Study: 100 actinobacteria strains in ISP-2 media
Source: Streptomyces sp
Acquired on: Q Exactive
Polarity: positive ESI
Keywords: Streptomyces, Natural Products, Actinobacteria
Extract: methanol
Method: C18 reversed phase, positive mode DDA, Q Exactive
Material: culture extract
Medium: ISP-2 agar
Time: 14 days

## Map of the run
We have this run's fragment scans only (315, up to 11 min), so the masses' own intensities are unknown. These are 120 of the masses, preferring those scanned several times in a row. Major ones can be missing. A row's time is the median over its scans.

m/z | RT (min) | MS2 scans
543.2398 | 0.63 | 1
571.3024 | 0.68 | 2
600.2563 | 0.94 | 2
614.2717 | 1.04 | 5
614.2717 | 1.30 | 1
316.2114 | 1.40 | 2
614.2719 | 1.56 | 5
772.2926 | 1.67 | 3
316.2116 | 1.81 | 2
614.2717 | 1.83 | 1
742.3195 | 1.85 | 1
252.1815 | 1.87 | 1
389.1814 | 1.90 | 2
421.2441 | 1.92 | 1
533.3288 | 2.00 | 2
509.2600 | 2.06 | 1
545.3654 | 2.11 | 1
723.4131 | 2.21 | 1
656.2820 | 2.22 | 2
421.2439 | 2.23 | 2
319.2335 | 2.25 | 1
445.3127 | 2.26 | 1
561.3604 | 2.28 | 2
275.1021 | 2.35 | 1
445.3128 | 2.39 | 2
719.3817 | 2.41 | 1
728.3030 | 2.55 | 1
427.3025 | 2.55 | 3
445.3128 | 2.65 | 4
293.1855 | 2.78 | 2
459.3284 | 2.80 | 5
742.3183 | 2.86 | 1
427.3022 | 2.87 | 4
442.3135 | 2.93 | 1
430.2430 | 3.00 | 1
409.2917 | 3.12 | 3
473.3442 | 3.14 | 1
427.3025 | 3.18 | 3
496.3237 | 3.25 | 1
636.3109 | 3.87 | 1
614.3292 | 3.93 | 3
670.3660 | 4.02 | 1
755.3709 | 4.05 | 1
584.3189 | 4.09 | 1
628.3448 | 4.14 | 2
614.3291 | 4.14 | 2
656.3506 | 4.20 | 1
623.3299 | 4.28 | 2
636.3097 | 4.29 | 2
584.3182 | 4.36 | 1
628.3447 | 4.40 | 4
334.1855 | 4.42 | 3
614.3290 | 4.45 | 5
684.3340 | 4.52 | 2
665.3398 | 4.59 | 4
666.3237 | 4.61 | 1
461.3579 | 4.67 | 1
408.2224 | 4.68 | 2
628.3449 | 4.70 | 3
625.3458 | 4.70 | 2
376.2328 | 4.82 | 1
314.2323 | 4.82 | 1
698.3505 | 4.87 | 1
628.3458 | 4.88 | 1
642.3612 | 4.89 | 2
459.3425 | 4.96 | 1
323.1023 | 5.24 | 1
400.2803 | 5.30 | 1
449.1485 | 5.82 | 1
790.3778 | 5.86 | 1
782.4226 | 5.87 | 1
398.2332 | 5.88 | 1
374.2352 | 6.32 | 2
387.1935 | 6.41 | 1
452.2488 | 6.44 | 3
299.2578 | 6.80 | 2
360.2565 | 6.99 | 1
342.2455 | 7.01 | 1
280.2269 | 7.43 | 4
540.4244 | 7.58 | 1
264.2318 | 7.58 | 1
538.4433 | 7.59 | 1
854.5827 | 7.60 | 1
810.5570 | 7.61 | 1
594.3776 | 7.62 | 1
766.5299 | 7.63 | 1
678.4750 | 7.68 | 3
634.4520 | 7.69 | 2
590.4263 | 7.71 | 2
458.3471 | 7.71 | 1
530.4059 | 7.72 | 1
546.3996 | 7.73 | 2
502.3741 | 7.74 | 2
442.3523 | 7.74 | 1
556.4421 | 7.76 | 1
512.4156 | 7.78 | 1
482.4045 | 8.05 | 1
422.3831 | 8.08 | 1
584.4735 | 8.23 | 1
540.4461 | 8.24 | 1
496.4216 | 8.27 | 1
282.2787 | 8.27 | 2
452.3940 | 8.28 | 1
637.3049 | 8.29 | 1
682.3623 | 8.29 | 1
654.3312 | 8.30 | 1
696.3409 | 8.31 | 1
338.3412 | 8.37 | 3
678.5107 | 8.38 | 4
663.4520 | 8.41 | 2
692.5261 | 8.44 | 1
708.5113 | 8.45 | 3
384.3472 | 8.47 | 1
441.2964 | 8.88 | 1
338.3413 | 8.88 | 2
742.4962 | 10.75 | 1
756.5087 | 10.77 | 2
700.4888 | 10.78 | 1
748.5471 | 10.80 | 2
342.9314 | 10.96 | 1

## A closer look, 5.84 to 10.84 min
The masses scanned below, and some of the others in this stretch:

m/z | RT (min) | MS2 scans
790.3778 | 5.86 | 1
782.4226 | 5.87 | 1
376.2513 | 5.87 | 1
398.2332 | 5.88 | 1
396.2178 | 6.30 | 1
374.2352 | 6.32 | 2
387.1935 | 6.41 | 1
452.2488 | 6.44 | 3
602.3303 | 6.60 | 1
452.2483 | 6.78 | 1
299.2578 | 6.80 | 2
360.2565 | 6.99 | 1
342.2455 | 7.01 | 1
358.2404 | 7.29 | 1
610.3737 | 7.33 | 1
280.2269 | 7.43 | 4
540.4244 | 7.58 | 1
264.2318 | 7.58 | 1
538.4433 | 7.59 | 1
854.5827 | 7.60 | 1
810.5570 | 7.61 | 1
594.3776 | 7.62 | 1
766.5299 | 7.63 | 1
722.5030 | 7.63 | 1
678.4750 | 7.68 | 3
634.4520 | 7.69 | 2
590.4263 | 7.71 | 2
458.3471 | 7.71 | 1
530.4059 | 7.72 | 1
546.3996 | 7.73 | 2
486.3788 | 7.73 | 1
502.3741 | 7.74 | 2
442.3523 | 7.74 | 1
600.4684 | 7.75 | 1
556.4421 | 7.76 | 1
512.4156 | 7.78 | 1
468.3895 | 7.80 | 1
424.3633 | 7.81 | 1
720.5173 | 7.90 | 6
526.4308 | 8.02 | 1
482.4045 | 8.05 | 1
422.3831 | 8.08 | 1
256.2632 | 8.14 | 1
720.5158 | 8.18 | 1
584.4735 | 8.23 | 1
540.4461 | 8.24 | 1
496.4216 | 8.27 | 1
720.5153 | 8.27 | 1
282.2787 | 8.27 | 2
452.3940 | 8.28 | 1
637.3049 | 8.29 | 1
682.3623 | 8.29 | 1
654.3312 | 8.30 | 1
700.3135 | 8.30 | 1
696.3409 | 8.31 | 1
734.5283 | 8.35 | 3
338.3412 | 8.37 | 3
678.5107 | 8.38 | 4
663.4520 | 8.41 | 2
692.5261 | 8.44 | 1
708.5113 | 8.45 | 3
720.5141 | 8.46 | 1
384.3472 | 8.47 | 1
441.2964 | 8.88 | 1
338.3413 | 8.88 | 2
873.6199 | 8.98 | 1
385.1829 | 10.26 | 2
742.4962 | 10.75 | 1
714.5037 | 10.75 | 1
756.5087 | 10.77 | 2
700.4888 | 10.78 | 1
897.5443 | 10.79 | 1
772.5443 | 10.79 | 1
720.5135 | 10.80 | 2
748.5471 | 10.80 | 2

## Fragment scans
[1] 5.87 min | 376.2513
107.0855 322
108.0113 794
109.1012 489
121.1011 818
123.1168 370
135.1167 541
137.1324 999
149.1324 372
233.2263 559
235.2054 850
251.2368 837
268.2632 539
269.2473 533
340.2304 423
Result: Likely formula C19H37NO4S ([M+H]+, ion C19H38NO4S+). Confidence 0.79.
Assigned peaks: m/z 107.0855 C8H11+; m/z 108.0113 C2H6NO2S+; m/z 109.1012 C8H13+; m/z 121.1011 C9H13+; m/z 123.1168 C9H15+; m/z 135.1167 C10H15+; m/z 137.1324 C10H17+; m/z 149.1324 C11H17+; m/z 233.2263 C17H29+; m/z 235.2054 C16H27O+; m/z 251.2368 C17H31O+ (loss of C2H7NO3S); m/z 268.2632 C17H34NO+ (loss of C2H4O3S); m/z 269.2473 C17H33O2+ (loss of C2H5NO2S); m/z 340.2304 C19H34NO2S+ (loss of 2 H2O)

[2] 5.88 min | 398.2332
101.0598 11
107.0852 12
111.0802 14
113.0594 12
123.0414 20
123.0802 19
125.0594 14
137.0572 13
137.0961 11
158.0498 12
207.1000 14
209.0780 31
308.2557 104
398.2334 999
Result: Elutes with scan 1, and the two masses fit one molecule, C19H37NO4S, as [M+H]+ there and [M+Na]+ here. So this ion is probably C19H37NNaO4S+.
Assigned peaks: m/z 101.0598 C5H9O2+; m/z 107.0852 C8H11+; m/z 111.0802 C7H11O+; m/z 113.0594 C6H9O2+; m/z 123.0414 C5H8NaO2+; m/z 123.0802 C8H11O+; m/z 125.0594 C7H9O2+; m/z 137.0572 C6H10NaO2+; m/z 137.0961 C9H13O+; m/z 207.1000 C10H16NaO3+ (loss of C9H21NOS); m/z 209.0780 C9H14NaO4+ (loss of C10H23NS); m/z 308.2557 C17H35NNaO2+ (loss of C2H2O2S); m/z 398.2334 precursor

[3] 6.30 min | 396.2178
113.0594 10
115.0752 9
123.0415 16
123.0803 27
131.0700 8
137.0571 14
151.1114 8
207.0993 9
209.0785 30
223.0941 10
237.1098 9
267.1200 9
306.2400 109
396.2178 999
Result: Likely formula C19H35NO4S ([M+Na]+, ion C19H35NNaO4S+). Another ion of the same compound would help confirm this. Confidence 0.76.
Assigned peaks: m/z 113.0594 C6H9O2+; m/z 115.0752 C6H11O2+; m/z 123.0415 C5H8NaO2+; m/z 123.0803 C8H11O+; m/z 131.0700 C6H11O3+; m/z 137.0571 C6H10NaO2+; m/z 151.1114 C10H15O+; m/z 207.0993 C10H16NaO3+ (loss of C9H19NOS); m/z 209.0785 C9H14NaO4+ (loss of C10H21NS); m/z 223.0941 C10H16NaO4+ (loss of C9H19NS); m/z 237.1098 C11H18NaO4+ (loss of C8H17NS); m/z 306.2400 C17H33NNaO2+ (loss of C2H2O2S); m/z 396.2178 precursor

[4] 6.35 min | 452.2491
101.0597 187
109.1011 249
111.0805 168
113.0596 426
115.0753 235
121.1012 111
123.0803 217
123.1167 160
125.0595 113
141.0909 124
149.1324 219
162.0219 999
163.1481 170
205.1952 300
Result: Ion formula probably C20H38NO10+. Another ion of the same compound would help confirm this. Confidence 0.60.
Assigned peaks: m/z 101.0597 C5H9O2+; m/z 109.1011 C8H13+; m/z 111.0805 C7H11O+; m/z 113.0596 C6H9O2+; m/z 115.0753 C6H11O2+; m/z 121.1012 C9H13+; m/z 123.0803 C8H11O+; m/z 123.1167 C9H15+; m/z 125.0595 C7H9O2+; m/z 141.0909 C8H13O2+; m/z 149.1324 C11H17+; m/z 163.1481 C12H19+; m/z 205.1952 C15H25+

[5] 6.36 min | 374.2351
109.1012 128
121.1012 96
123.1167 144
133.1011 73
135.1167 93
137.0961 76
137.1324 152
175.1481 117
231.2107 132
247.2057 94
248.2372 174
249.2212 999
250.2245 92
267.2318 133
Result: Appears at about the same time as scan 3, and together they fit one molecule, C19H35NO4S, as [M+Na]+ there and [M+H]+ here. That would make the ion C19H36NO4S+.
Assigned peaks: m/z 109.1012 C8H13+; m/z 121.1012 C9H13+; m/z 123.1167 C9H15+; m/z 133.1011 C10H13+; m/z 135.1167 C10H15+; m/z 137.0961 C9H13O+; m/z 137.1324 C10H17+; m/z 175.1481 C13H19+; m/z 231.2107 C17H27+; m/z 247.2057 C17H27O+; m/z 248.2372 C17H30N+ (loss of C2H6O4S); m/z 249.2212 C17H29O+ (loss of C2H7NO3S); m/z 267.2318 C17H31O2+ (loss of C2H5NO2S)

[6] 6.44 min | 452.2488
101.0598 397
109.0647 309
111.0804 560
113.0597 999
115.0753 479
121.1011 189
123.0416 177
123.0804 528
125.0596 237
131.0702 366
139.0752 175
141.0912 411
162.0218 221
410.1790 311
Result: Ion formula probably C20H38NO10+. Confidence 0.55.
Assigned peaks: m/z 101.0598 C5H9O2+; m/z 109.0647 C7H9O+; m/z 111.0804 C7H11O+; m/z 113.0597 C6H9O2+; m/z 115.0753 C6H11O2+; m/z 121.1011 C9H13+; m/z 123.0804 C8H11O+; m/z 125.0596 C7H9O2+; m/z 131.0702 C6H11O3+; m/z 139.0752 C8H11O2+; m/z 141.0912 C8H13O2+

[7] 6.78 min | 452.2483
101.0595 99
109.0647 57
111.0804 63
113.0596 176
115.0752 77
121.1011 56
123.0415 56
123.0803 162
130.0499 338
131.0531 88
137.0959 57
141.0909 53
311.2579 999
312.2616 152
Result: By mass alone: 130.0499 C5H8NO3+, 121.1011 C9H13+.

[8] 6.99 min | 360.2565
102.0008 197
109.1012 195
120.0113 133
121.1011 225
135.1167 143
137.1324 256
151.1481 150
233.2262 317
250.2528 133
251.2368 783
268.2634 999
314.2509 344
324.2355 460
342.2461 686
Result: Likely formula C19H37NO3S ([M+H]+, ion C19H38NO3S+). Confidence 0.98.
Assigned peaks: m/z 102.0008 C3H4NOS+; m/z 109.1012 C8H13+; m/z 120.0113 C3H6NO2S+; m/z 121.1011 C9H13+; m/z 135.1167 C10H15+; m/z 137.1324 C10H17+; m/z 151.1481 C11H19+; m/z 233.2262 C17H29+; m/z 250.2528 C17H32N+ (loss of C2H6O3S); m/z 251.2368 C17H31O+ (loss of C2H7NO2S); m/z 268.2634 C17H34NO+ (loss of C2H4O2S); m/z 314.2509 C18H36NOS+ (loss of CH2O2); m/z 324.2355 C19H34NOS+ (loss of 2 H2O); m/z 342.2461 C19H36NO2S+ (loss of H2O)

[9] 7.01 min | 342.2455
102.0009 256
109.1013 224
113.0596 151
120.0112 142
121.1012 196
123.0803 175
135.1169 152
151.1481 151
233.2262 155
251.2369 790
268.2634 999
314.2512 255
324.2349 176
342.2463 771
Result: Comes out with scan 8, and together they fit one molecule, C19H37NO3S, as [M+H]+ there and [M+H-H2O]+ here. So this ion is probably C19H36NO2S+.
Assigned peaks: m/z 102.0009 C3H4NOS+; m/z 109.1013 C8H13+; m/z 113.0596 C6H9O2+; m/z 120.0112 C3H6NO2S+; m/z 121.1012 C9H13+; m/z 123.0803 C8H11O+; m/z 135.1169 C10H15+; m/z 151.1481 C11H19+ (loss of C8H17NO2S); m/z 233.2262 C17H29+ (loss of C2H7NO2S); m/z 251.2369 C17H31O+ (loss of C2H5NOS); m/z 268.2634 C17H34NO+ (loss of C2H2OS); m/z 314.2512 C18H36NOS+ (loss of CO); m/z 324.2349 C19H34NOS+ (loss of H2O); m/z 342.2463 precursor

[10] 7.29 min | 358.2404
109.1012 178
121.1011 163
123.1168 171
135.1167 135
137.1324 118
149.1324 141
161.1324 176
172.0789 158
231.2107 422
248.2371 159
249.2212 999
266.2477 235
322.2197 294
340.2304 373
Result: Ion formula probably C19H36NO3S+. Confidence 0.84.
Assigned peaks: m/z 109.1012 C8H13+; m/z 121.1011 C9H13+; m/z 123.1168 C9H15+; m/z 135.1167 C10H15+; m/z 137.1324 C10H17+; m/z 149.1324 C11H17+; m/z 161.1324 C12H17+; m/z 172.0789 C8H14NOS+ (loss of C11H22O2); m/z 231.2107 C17H27+; m/z 248.2371 C17H30N+ (loss of C2H6O3S); m/z 249.2212 C17H29O+ (loss of C2H7NO2S); m/z 266.2477 C17H32NO+ (loss of C2H4O2S); m/z 322.2197 C19H32NOS+ (loss of 2 H2O); m/z 340.2304 C19H34NO2S+ (loss of H2O)

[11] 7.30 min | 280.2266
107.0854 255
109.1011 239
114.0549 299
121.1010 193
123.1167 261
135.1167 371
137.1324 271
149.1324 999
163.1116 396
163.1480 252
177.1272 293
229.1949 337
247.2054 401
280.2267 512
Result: The ion is C17H30NO2+. Confidence 0.99.
Assigned peaks: m/z 107.0854 C8H11+ (loss of C9H19NO2); m/z 109.1011 C8H13+ (loss of C9H17NO2); m/z 114.0549 C5H8NO2+ (loss of C12H22); m/z 121.1010 C9H13+ (loss of C8H17NO2); m/z 123.1167 C9H15+ (loss of C8H15NO2); m/z 135.1167 C10H15+ (loss of C7H15NO2); m/z 137.1324 C10H17+ (loss of C7H13NO2); m/z 149.1324 C11H17+ (loss of C6H13NO2); m/z 163.1116 C11H15O+ (loss of C6H15NO); m/z 163.1480 C12H19+ (loss of C5H11NO2); m/z 177.1272 C12H17O+ (loss of C5H13NO); m/z 280.2267 precursor

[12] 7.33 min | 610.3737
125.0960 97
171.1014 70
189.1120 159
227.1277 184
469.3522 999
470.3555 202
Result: Formula candidates: C36H52NO7+ 0.65. If C36H52NO7+: fragments: 227.1277 C12H19O4+, 189.1120 C9H17O4+, 171.1014 C9H15O3+, 125.0960 C8H13O+.

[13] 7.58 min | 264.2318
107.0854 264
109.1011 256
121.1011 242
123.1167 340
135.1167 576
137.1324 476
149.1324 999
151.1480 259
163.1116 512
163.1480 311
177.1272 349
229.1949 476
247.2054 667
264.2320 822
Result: The ion is C17H30NO+. Confidence 0.96.
Assigned peaks: m/z 107.0854 C8H11+ (loss of C9H19NO); m/z 109.1011 C8H13+ (loss of C9H17NO); m/z 121.1011 C9H13+ (loss of C8H17NO); m/z 123.1167 C9H15+ (loss of C8H15NO); m/z 135.1167 C10H15+ (loss of C7H15NO); m/z 137.1324 C10H17+ (loss of C7H13NO); m/z 149.1324 C11H17+ (loss of C6H13NO); m/z 151.1480 C11H19+ (loss of C6H11NO); m/z 163.1116 C11H15O+ (loss of C6H15N); m/z 163.1480 C12H19+ (loss of C5H11NO); m/z 177.1272 C12H17O+ (loss of C5H13N); m/z 229.1949 C17H25+ (loss of H2O + NH3); m/z 247.2054 C17H27O+ (loss of NH3); m/z 264.2320 precursor

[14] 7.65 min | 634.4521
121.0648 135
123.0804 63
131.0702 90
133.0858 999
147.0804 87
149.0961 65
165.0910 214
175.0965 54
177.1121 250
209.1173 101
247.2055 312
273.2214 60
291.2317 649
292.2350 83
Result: Tentatively Nonoxynol-9, CCCCCCCCCc1ccc(OCCOCCOCCOCCOCCOCCOCCOCCOCCO)cc1 (C33H60O10, [M+NH4]+). Confidence 0.52. Class: Phenol ethers.
Candidates for C33H60O10 [M+NH4]+, with the chance of each: Nonoxynol-9, CCCCCCCCCc1ccc(OCCOCCOCCOCCOCCOCCOCCOCCOCCO)cc1 (0.52); CCC(C)CCC(CC)c1ccc(OCCOCCOCCOCCOCCOCCOCCOCCOCCO)cc1 (0.07); CCC(C)CC(C)(CC)c1ccc(OCCOCCOCCOCCOCCOCCOCCOCCOCCO)cc1 (0.06); CCCCCCC(C)(C)c1ccc(OCCOCCOCCOCCOCCOCCOCCOCCOCCO)cc1 (0.05); not listed (0.30)
Assigned peaks: m/z 121.0648 C8H9O+; m/z 123.0804 C8H11O+; m/z 131.0702 C6H11O3+; m/z 133.0858 C6H13O3+; m/z 147.0804 C10H11O+; m/z 149.0961 C10H13O+; m/z 165.0910 C10H13O2+; m/z 175.0965 C8H15O4+; m/z 177.1121 C8H17O4+; m/z 209.1173 C12H17O3+; m/z 247.2055 C17H27O+; m/z 273.2214 C19H29O+; m/z 291.2317 C19H31O2+

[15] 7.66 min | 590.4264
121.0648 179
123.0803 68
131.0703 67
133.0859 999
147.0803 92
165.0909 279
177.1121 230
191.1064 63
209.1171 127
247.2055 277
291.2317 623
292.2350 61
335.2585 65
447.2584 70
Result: [M+NH4]+ of C31H56O9; a weak lead is CCCCCCCCCc1ccc(OCCOCCOCCOCCOCCOCCOCCOCCO)cc1 or something close to it. Confidence 0.52.
Candidates for C31H56O9 [M+NH4]+, with the chance of each: CCCCCCCCCc1ccc(OCCOCCOCCOCCOCCOCCOCCOCCO)cc1 (0.32); CCCCCCC(C)(C)c1ccc(OCCOCCOCCOCCOCCOCCOCCOCCO)cc1 (0.06); CCC(C)CCC(CC)c1ccc(OCCOCCOCCOCCOCCOCCOCCOCCO)cc1 (0.04); CCCCC(CCCC)c1ccc(OCCOCCOCCOCCOCCOCCOCCOCCO)cc1 (0.04); CCCCCC(C)(CC)c1ccc(OCCOCCOCCOCCOCCOCCOCCOCCO)cc1 (0.03); not listed (0.51)
Assigned peaks: m/z 121.0648 C8H9O+; m/z 123.0803 C8H11O+; m/z 131.0703 C6H11O3+; m/z 147.0803 C10H11O+; m/z 165.0909 C10H13O2+; m/z 191.1064 C12H15O2+; m/z 209.1171 C12H17O3+; m/z 247.2055 C17H27O+; m/z 291.2317 C19H31O2+; m/z 447.2584 C22H39O9+ (loss of C9H21N)

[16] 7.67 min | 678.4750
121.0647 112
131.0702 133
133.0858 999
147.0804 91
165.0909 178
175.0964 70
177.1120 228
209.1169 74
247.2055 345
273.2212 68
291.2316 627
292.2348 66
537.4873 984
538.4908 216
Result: [M+NH4]+ of C35H64O11; a weak lead is CCCCCCCCCc1ccc(OCCOCCOCCOCCOCCOCCOCCOCCOCCOCCO)cc1 or something close to it. Confidence 0.52.
Candidates for C35H64O11 [M+NH4]+, with the chance of each: CCCCCCCCCc1ccc(OCCOCCOCCOCCOCCOCCOCCOCCOCCOCCO)cc1 (0.20); CCCCCC(C)(CC)c1ccc(OCCOCCOCCOCCOCCOCCOCCOCCOCCOCCO)cc1 (0.03); not listed (0.77)
Assigned peaks: m/z 121.0647 C8H9O+; m/z 131.0702 C6H11O3+; m/z 133.0858 C6H13O3+; m/z 147.0804 C10H11O+; m/z 165.0909 C10H13O2+; m/z 175.0964 C8H15O4+; m/z 177.1120 C8H17O4+; m/z 209.1169 C12H17O3+; m/z 247.2055 C17H27O+; m/z 273.2212 C19H29O+; m/z 291.2316 C19H31O2+; m/z 537.4873 C34H65O4+ (loss of CH3NO7)

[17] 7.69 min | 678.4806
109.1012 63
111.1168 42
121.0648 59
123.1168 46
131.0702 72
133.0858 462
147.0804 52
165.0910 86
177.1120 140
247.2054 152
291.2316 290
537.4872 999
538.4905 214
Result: [M+NH4]+ of C35H64O11; a weak lead is CCCCCCCCCc1ccc(OCCOCCOCCOCCOCCOCCOCCOCCOCCOCCO)cc1 or something close to it. Confidence 0.52. Class: Phenol ethers.
Candidates for C35H64O11 [M+NH4]+, with the chance of each: CCCCCCCCCc1ccc(OCCOCCOCCOCCOCCOCCOCCOCCOCCOCCO)cc1 (0.20); CCCCCC(C)(CC)c1ccc(OCCOCCOCCOCCOCCOCCOCCOCCOCCOCCO)cc1 (0.03); not listed (0.77)
Assigned peaks: m/z 109.1012 C8H13+; m/z 111.1168 C8H15+; m/z 121.0648 C8H9O+; m/z 123.1168 C9H15+; m/z 131.0702 C6H11O3+; m/z 133.0858 C6H13O3+; m/z 147.0804 C10H11O+; m/z 165.0910 C10H13O2+; m/z 177.1120 C8H17O4+; m/z 247.2054 C17H27O+; m/z 291.2316 C19H31O2+; m/z 537.4872 C34H65O4+ (loss of CH3NO7)

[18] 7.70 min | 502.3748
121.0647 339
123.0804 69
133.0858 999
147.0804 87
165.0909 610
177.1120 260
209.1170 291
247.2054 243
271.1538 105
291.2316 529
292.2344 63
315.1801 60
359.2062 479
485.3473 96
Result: [M+NH4]+ of C27H48O7; a weak lead is CCCCCCCCCc1ccc(OCCOCCOCCOCCOCCOCCO)cc1 or something close to it. Confidence 0.51. Class: Benzene and substituted derivatives.
Candidates for C27H48O7 [M+NH4]+, with the chance of each: CCCCCCCCCc1ccc(OCCOCCOCCOCCOCCOCCO)cc1 (0.37); CCCCCCC(C)(C)c1ccc(OCCOCCOCCOCCOCCOCCO)cc1 (0.29); CCC(C)CCC(CC)c1ccc(OCCOCCOCCOCCOCCOCCO)cc1 (0.04); not listed (0.30)
Assigned peaks: m/z 121.0647 C8H9O+; m/z 123.0804 C8H11O+; m/z 147.0804 C10H11O+; m/z 165.0909 C10H13O2+; m/z 209.1170 C12H17O3+; m/z 247.2054 C17H27O+; m/z 271.1538 C14H23O5+; m/z 315.1801 C16H27O6+ (loss of C11H25NO); m/z 359.2062 C18H31O7+ (loss of C9H21N); m/z 485.3473 C27H49O7+ (loss of NH3)

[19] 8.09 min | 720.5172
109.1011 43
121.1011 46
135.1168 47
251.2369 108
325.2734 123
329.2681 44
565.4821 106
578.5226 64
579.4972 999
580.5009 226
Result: Ion formula probably C38H75NO9P+. Confidence 0.89. Class: Glycerophospholipids.
Assigned peaks: m/z 109.1011 C8H13+; m/z 121.1011 C9H13+; m/z 135.1168 C10H15+; m/z 251.2369 C17H31O+; m/z 325.2734 C20H37O3+; m/z 329.2681 C19H37O4+; m/z 565.4821 C35H65O5+ (loss of C3H10NO4P); m/z 579.4972 C36H67O5+ (loss of C2H8NO4P)

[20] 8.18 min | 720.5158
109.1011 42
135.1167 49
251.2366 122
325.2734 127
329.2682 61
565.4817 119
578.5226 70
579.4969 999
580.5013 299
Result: Ion formula probably C38H75NO9P+. Confidence 0.58.
Assigned peaks: m/z 109.1011 C8H13+; m/z 135.1167 C10H15+; m/z 251.2366 C17H31O+; m/z 325.2734 C20H37O3+; m/z 329.2682 C19H37O4+; m/z 565.4817 C35H65O5+ (loss of C3H10NO4P); m/z 579.4969 C36H67O5+ (loss of C2H8NO4P)

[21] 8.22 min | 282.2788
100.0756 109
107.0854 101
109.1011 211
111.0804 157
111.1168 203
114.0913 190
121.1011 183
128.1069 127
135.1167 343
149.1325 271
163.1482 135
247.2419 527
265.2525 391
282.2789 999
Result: Tentatively the lipid FA 18:1 amide (C18H35NO, [M+H]+). Confidence 0.52.
Assigned peaks: m/z 100.0756 C5H10NO+ (loss of C13H26); m/z 107.0854 C8H11+; m/z 109.1011 C8H13+ (loss of C10H23NO); m/z 111.0804 C7H11O+ (loss of C11H25N); m/z 111.1168 C8H15+ (loss of C10H21NO); m/z 114.0913 C6H12NO+ (loss of C12H24); m/z 121.1011 C9H13+; m/z 128.1069 C7H14NO+ (loss of C11H22); m/z 135.1167 C10H15+; m/z 149.1325 C11H17+; m/z 247.2419 C18H31+ (loss of H2O + NH3); m/z 265.2525 C18H33O+ (loss of NH3); m/z 282.2789 precursor

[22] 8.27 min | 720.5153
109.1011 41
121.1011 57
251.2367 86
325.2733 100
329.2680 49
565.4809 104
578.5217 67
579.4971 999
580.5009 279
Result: Ion formula probably C38H75NO9P+. Confidence 0.58.
Assigned peaks: m/z 109.1011 C8H13+; m/z 121.1011 C9H13+; m/z 251.2367 C17H31O+; m/z 325.2733 C20H37O3+; m/z 329.2680 C19H37O4+; m/z 565.4809 C35H65O5+ (loss of C3H10NO4P); m/z 579.4971 C36H67O5+ (loss of C2H8NO4P)

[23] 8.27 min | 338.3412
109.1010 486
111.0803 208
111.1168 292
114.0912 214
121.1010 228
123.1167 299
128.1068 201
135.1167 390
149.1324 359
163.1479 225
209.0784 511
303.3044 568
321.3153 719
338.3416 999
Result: Tentatively the lipid FA 22:1 amide (C22H43NO, [M+H]+). Confidence 0.59.
Assigned peaks: m/z 109.1010 C8H13+; m/z 111.0803 C7H11O+; m/z 111.1168 C8H15+; m/z 114.0912 C6H12NO+; m/z 121.1010 C9H13+; m/z 123.1167 C9H15+; m/z 128.1068 C7H14NO+; m/z 135.1167 C10H15+; m/z 149.1324 C11H17+; m/z 163.1479 C12H19+; m/z 303.3044 C22H39+ (loss of H2O + NH3); m/z 321.3153 C22H41O+ (loss of NH3); m/z 338.3416 precursor

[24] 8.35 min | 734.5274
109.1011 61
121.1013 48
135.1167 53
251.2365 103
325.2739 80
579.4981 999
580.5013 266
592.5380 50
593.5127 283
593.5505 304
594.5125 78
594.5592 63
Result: By mass alone: 135.1167 C10H15+, 109.1011 C8H13+.

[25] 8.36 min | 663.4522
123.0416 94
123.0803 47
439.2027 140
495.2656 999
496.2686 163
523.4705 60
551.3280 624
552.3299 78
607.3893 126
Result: Likely Tris(2,4-di-tert-butylphenyl)phosphate, CC(C)(C)c1ccc(OP(=O)(Oc2ccc(C(C)(C)C)cc2C(C)(C)C)Oc2ccc(C(C)(C)C)cc2C(C)(C)C)c(C(C)(C)C)c1 (C42H63O4P, [M+H]+). Confidence 0.81. Class: Organic phosphoric acids and derivatives.
Candidates for C42H63O4P [M+H]+, with the chance of each: Tris(2,4-di-tert-butylphenyl)phosphate, CC(C)(C)c1ccc(OP(=O)(Oc2ccc(C(C)(C)C)cc2C(C)(C)C)Oc2ccc(C(C)(C)C)cc2C(C)(C)C)c(C(C)(C)C)c1 (0.81); not listed (0.19)
Assigned peaks: m/z 123.0803 C8H11O+; m/z 439.2027 C26H32O4P+; m/z 495.2656 C30H40O4P+ (loss of C12H24); m/z 551.3280 C34H48O4P+ (loss of C8H16); m/z 607.3893 C38H56O4P+ (loss of C4H8)

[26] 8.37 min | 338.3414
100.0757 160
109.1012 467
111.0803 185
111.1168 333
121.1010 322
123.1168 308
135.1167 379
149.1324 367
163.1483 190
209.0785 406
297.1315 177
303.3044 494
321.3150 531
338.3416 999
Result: Tentatively the lipid FA 22:1 amide (C22H43NO, [M+H]+). Confidence 0.59.
Assigned peaks: m/z 100.0757 C5H10NO+; m/z 109.1012 C8H13+; m/z 111.0803 C7H11O+; m/z 111.1168 C8H15+; m/z 121.1010 C9H13+; m/z 123.1168 C9H15+; m/z 135.1167 C10H15+; m/z 149.1324 C11H17+; m/z 163.1483 C12H19+; m/z 303.3044 C22H39+ (loss of H2O + NH3); m/z 321.3150 C22H41O+ (loss of NH3); m/z 338.3416 precursor

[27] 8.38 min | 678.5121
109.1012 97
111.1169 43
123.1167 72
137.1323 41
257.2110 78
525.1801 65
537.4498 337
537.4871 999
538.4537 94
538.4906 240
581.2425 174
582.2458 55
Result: By mass alone: 123.1167 C9H15+, 109.1012 C8H13+.

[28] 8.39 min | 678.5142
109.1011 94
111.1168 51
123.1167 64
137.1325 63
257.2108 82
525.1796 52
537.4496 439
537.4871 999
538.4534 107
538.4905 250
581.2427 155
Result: By mass alone: 137.1325 C10H17+, 123.1167 C9H15+, 111.1168 C8H15+, 109.1011 C8H13+.

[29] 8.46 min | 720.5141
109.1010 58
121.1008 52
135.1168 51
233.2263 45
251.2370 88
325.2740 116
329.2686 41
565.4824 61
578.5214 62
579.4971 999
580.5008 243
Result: Ion formula probably C38H75NO9P+. Confidence 0.58.
Assigned peaks: m/z 109.1010 C8H13+; m/z 121.1008 C9H13+; m/z 135.1168 C10H15+; m/z 233.2263 C17H29+; m/z 251.2370 C17H31O+; m/z 325.2740 C20H37O3+; m/z 329.2686 C19H37O4+; m/z 565.4824 C35H65O5+ (loss of C3H10NO4P); m/z 579.4971 C36H67O5+ (loss of C2H8NO4P)

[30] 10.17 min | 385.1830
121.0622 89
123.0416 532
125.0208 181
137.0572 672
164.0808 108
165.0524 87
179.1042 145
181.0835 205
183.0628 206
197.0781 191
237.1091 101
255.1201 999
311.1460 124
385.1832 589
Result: Ion formula probably C17H30NaO8+. Confidence 0.60.
Assigned peaks: m/z 121.0622 C6H10NaO+; m/z 123.0416 C5H8NaO2+; m/z 125.0208 C4H6NaO3+; m/z 137.0572 C6H10NaO2+; m/z 165.0524 C7H10NaO3+; m/z 179.1042 C9H16NaO2+; m/z 181.0835 C8H14NaO3+; m/z 183.0628 C7H12NaO4+; m/z 197.0781 C8H14NaO4+ (loss of C9H16O4); m/z 237.1091 C11H18NaO4+ (loss of C6H12O4); m/z 255.1201 C11H20NaO5+ (loss of C6H10O3); m/z 311.1460 C14H24NaO6+ (loss of C3H6O2); m/z 385.1832 precursor

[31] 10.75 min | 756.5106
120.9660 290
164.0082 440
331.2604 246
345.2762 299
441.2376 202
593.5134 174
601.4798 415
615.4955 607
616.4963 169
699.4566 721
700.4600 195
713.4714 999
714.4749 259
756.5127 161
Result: Tentatively the lipid PE 34:1;O (C39H76NO9P, [M+Na]+). A better scan would help confirm this. Confidence 0.68.
Assigned peaks: m/z 164.0082 C2H8NNaO4P+; m/z 331.2604 C20H36NaO2+; m/z 345.2762 C21H38NaO2+; m/z 441.2376 C21H39NaO6P+; m/z 615.4955 C37H68NaO5+ (loss of C2H8NO4P); m/z 699.4566 C36H69NaO9P+ (loss of C3H7N); m/z 713.4714 C37H71NaO9P+ (loss of C2H5N); m/z 756.5127 precursor

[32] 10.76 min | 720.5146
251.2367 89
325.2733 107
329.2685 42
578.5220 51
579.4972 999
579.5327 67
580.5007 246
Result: Ion formula probably C38H75NO9P+. Confidence 0.58.
Assigned peaks: m/z 251.2367 C17H31O+; m/z 325.2733 C20H37O3+; m/z 329.2685 C19H37O4+; m/z 579.4972 C36H67O5+ (loss of C2H8NO4P); m/z 579.5327 C37H71O4+ (loss of CH4NO5P)

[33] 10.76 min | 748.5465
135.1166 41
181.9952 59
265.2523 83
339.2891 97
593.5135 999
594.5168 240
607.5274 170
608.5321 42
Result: Ion formula probably C40H79NO9P+. Confidence 0.53.
Assigned peaks: m/z 135.1166 C10H15+; m/z 265.2523 C18H33O+; m/z 339.2891 C21H39O3+; m/z 593.5135 C37H69O5+ (loss of C3H10NO4P); m/z 607.5274 C38H71O5+ (loss of C2H8NO4P)

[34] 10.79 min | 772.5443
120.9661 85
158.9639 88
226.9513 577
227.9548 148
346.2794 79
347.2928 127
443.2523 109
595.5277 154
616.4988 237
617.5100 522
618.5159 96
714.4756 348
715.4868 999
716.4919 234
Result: Ion formula probably C40H80NNaO9P+. Confidence 0.53.
Assigned peaks: m/z 443.2523 C21H41NaO6P+; m/z 617.5100 C37H70NaO5+ (loss of C3H10NO4P); m/z 715.4868 C37H73NaO9P+ (loss of C3H7N)

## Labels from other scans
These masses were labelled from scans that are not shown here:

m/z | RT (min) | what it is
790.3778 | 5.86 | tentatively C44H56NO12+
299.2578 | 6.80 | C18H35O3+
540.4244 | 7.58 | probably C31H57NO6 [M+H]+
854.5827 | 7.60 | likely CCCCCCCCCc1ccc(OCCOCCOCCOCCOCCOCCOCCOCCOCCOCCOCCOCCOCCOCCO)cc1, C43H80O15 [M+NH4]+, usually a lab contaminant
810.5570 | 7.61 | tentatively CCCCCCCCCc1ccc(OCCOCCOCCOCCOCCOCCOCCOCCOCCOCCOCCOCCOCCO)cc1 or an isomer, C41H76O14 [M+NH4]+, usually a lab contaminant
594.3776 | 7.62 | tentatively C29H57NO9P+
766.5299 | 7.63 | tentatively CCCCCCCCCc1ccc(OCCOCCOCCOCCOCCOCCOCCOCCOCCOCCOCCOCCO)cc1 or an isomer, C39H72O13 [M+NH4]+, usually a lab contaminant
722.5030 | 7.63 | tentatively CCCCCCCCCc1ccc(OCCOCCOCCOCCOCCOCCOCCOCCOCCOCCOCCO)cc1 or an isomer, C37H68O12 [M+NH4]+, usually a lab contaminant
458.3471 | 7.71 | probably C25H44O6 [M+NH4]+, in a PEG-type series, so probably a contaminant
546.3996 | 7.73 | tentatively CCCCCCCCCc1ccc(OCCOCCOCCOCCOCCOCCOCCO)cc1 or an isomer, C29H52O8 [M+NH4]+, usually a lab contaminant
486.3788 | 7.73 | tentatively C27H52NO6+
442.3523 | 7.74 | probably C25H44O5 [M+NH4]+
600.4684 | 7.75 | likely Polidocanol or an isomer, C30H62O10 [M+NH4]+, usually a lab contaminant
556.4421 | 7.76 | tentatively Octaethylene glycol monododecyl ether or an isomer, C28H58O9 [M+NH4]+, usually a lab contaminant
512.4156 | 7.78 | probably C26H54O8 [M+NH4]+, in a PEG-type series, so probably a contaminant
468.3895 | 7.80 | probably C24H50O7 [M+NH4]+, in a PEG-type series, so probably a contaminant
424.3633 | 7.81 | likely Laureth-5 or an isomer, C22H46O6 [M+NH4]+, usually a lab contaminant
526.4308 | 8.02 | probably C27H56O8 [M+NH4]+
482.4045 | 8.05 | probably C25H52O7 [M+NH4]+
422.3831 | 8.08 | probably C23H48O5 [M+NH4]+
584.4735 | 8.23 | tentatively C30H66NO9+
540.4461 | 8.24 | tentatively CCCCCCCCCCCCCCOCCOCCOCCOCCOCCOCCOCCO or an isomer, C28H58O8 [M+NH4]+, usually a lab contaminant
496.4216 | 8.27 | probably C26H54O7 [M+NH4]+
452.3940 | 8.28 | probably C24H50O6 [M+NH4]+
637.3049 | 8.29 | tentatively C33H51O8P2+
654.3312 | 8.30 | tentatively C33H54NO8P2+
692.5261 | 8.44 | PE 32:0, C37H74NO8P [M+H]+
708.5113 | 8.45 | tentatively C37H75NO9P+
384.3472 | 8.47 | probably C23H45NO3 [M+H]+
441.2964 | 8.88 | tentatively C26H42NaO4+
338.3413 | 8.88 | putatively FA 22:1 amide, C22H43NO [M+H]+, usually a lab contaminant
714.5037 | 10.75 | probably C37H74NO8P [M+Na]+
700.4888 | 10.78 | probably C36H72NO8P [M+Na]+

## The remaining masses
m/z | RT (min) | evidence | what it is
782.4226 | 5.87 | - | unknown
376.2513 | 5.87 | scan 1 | probably C19H37NO4S [M+H]+
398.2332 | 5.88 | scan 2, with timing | probably [M+Na]+ of the molecule that gives 376.2513 (C19H37NO4S)
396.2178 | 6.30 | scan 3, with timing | probably [M+Na]+ of the molecule that gives 374.2352 (C19H35NO4S)
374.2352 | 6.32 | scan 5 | probably C19H35NO4S [M+H]+
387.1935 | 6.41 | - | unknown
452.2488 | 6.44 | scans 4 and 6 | tentatively C20H38NO10+
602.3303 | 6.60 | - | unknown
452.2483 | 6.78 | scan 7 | unknown
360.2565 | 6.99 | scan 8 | probably C19H37NO3S [M+H]+
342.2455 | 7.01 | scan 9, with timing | probably [M+H-H2O]+ of the molecule that gives 360.2565 (C19H37NO3S)
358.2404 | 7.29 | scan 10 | tentatively C19H36NO3S+
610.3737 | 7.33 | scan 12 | unknown
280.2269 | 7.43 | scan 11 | C17H30NO2+
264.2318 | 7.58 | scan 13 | C17H30NO+
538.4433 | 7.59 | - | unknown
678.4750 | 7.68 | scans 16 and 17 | tentatively CCCCCCCCCc1ccc(OCCOCCOCCOCCOCCOCCOCCOCCOCCOCCO)cc1 or an isomer, C35H64O11 [M+NH4]+, usually a lab contaminant
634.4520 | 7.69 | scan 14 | tentatively Nonoxynol-9, C33H60O10 [M+NH4]+, usually a lab contaminant
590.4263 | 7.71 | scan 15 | tentatively CCCCCCCCCc1ccc(OCCOCCOCCOCCOCCOCCOCCOCCO)cc1 or an isomer, C31H56O9 [M+NH4]+, usually a lab contaminant
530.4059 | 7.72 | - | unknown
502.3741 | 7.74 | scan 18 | tentatively CCCCCCCCCc1ccc(OCCOCCOCCOCCOCCOCCO)cc1 or an isomer, C27H48O7 [M+NH4]+, usually a lab contaminant
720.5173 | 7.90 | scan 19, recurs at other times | tentatively C38H75NO9P+ (perhaps background, or a peak's tail)
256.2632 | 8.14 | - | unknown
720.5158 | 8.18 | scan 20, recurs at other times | tentatively C38H75NO9P+ (perhaps background, or a peak's tail)
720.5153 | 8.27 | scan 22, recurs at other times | tentatively C38H75NO9P+ (perhaps background, or a peak's tail)
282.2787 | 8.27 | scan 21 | tentatively FA 18:1 amide, C18H35NO [M+H]+, usually a lab contaminant
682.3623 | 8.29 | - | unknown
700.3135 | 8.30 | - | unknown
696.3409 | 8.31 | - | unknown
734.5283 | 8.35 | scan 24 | unknown
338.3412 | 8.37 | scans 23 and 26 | tentatively FA 22:1 amide, C22H43NO [M+H]+, usually a lab contaminant
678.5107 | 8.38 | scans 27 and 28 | unknown
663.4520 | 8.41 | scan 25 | likely Tris(2,4-di-tert-butylphenyl)phosphate, C42H63O4P [M+H]+, usually a lab contaminant
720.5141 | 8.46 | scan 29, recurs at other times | tentatively C38H75NO9P+ (perhaps background, or a peak's tail)
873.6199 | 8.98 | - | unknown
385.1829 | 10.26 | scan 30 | tentatively C17H30NaO8+
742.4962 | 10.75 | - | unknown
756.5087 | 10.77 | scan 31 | tentatively PE 34:1;O, C39H76NO9P [M+Na]+
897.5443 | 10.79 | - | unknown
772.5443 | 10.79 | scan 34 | tentatively C40H80NNaO9P+
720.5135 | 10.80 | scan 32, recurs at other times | tentatively C38H75NO9P+ (perhaps background, or a peak's tail)
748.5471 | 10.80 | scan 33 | tentatively C40H79NO9P+

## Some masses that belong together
- At 5.87 min, 2 masses probably come from one molecule, C19H37NO4S: 376.2513 [M+H]+ and 398.2332 [M+Na]+.
- At 6.32 min, 2 masses probably come from one molecule, C19H35NO4S: 374.2352 [M+H]+ and 396.2178 [M+Na]+.
- At 6.99 min, 2 masses probably come from one molecule, C19H37NO3S: 360.2565 [M+H]+ and 342.2455 [M+H-H2O]+.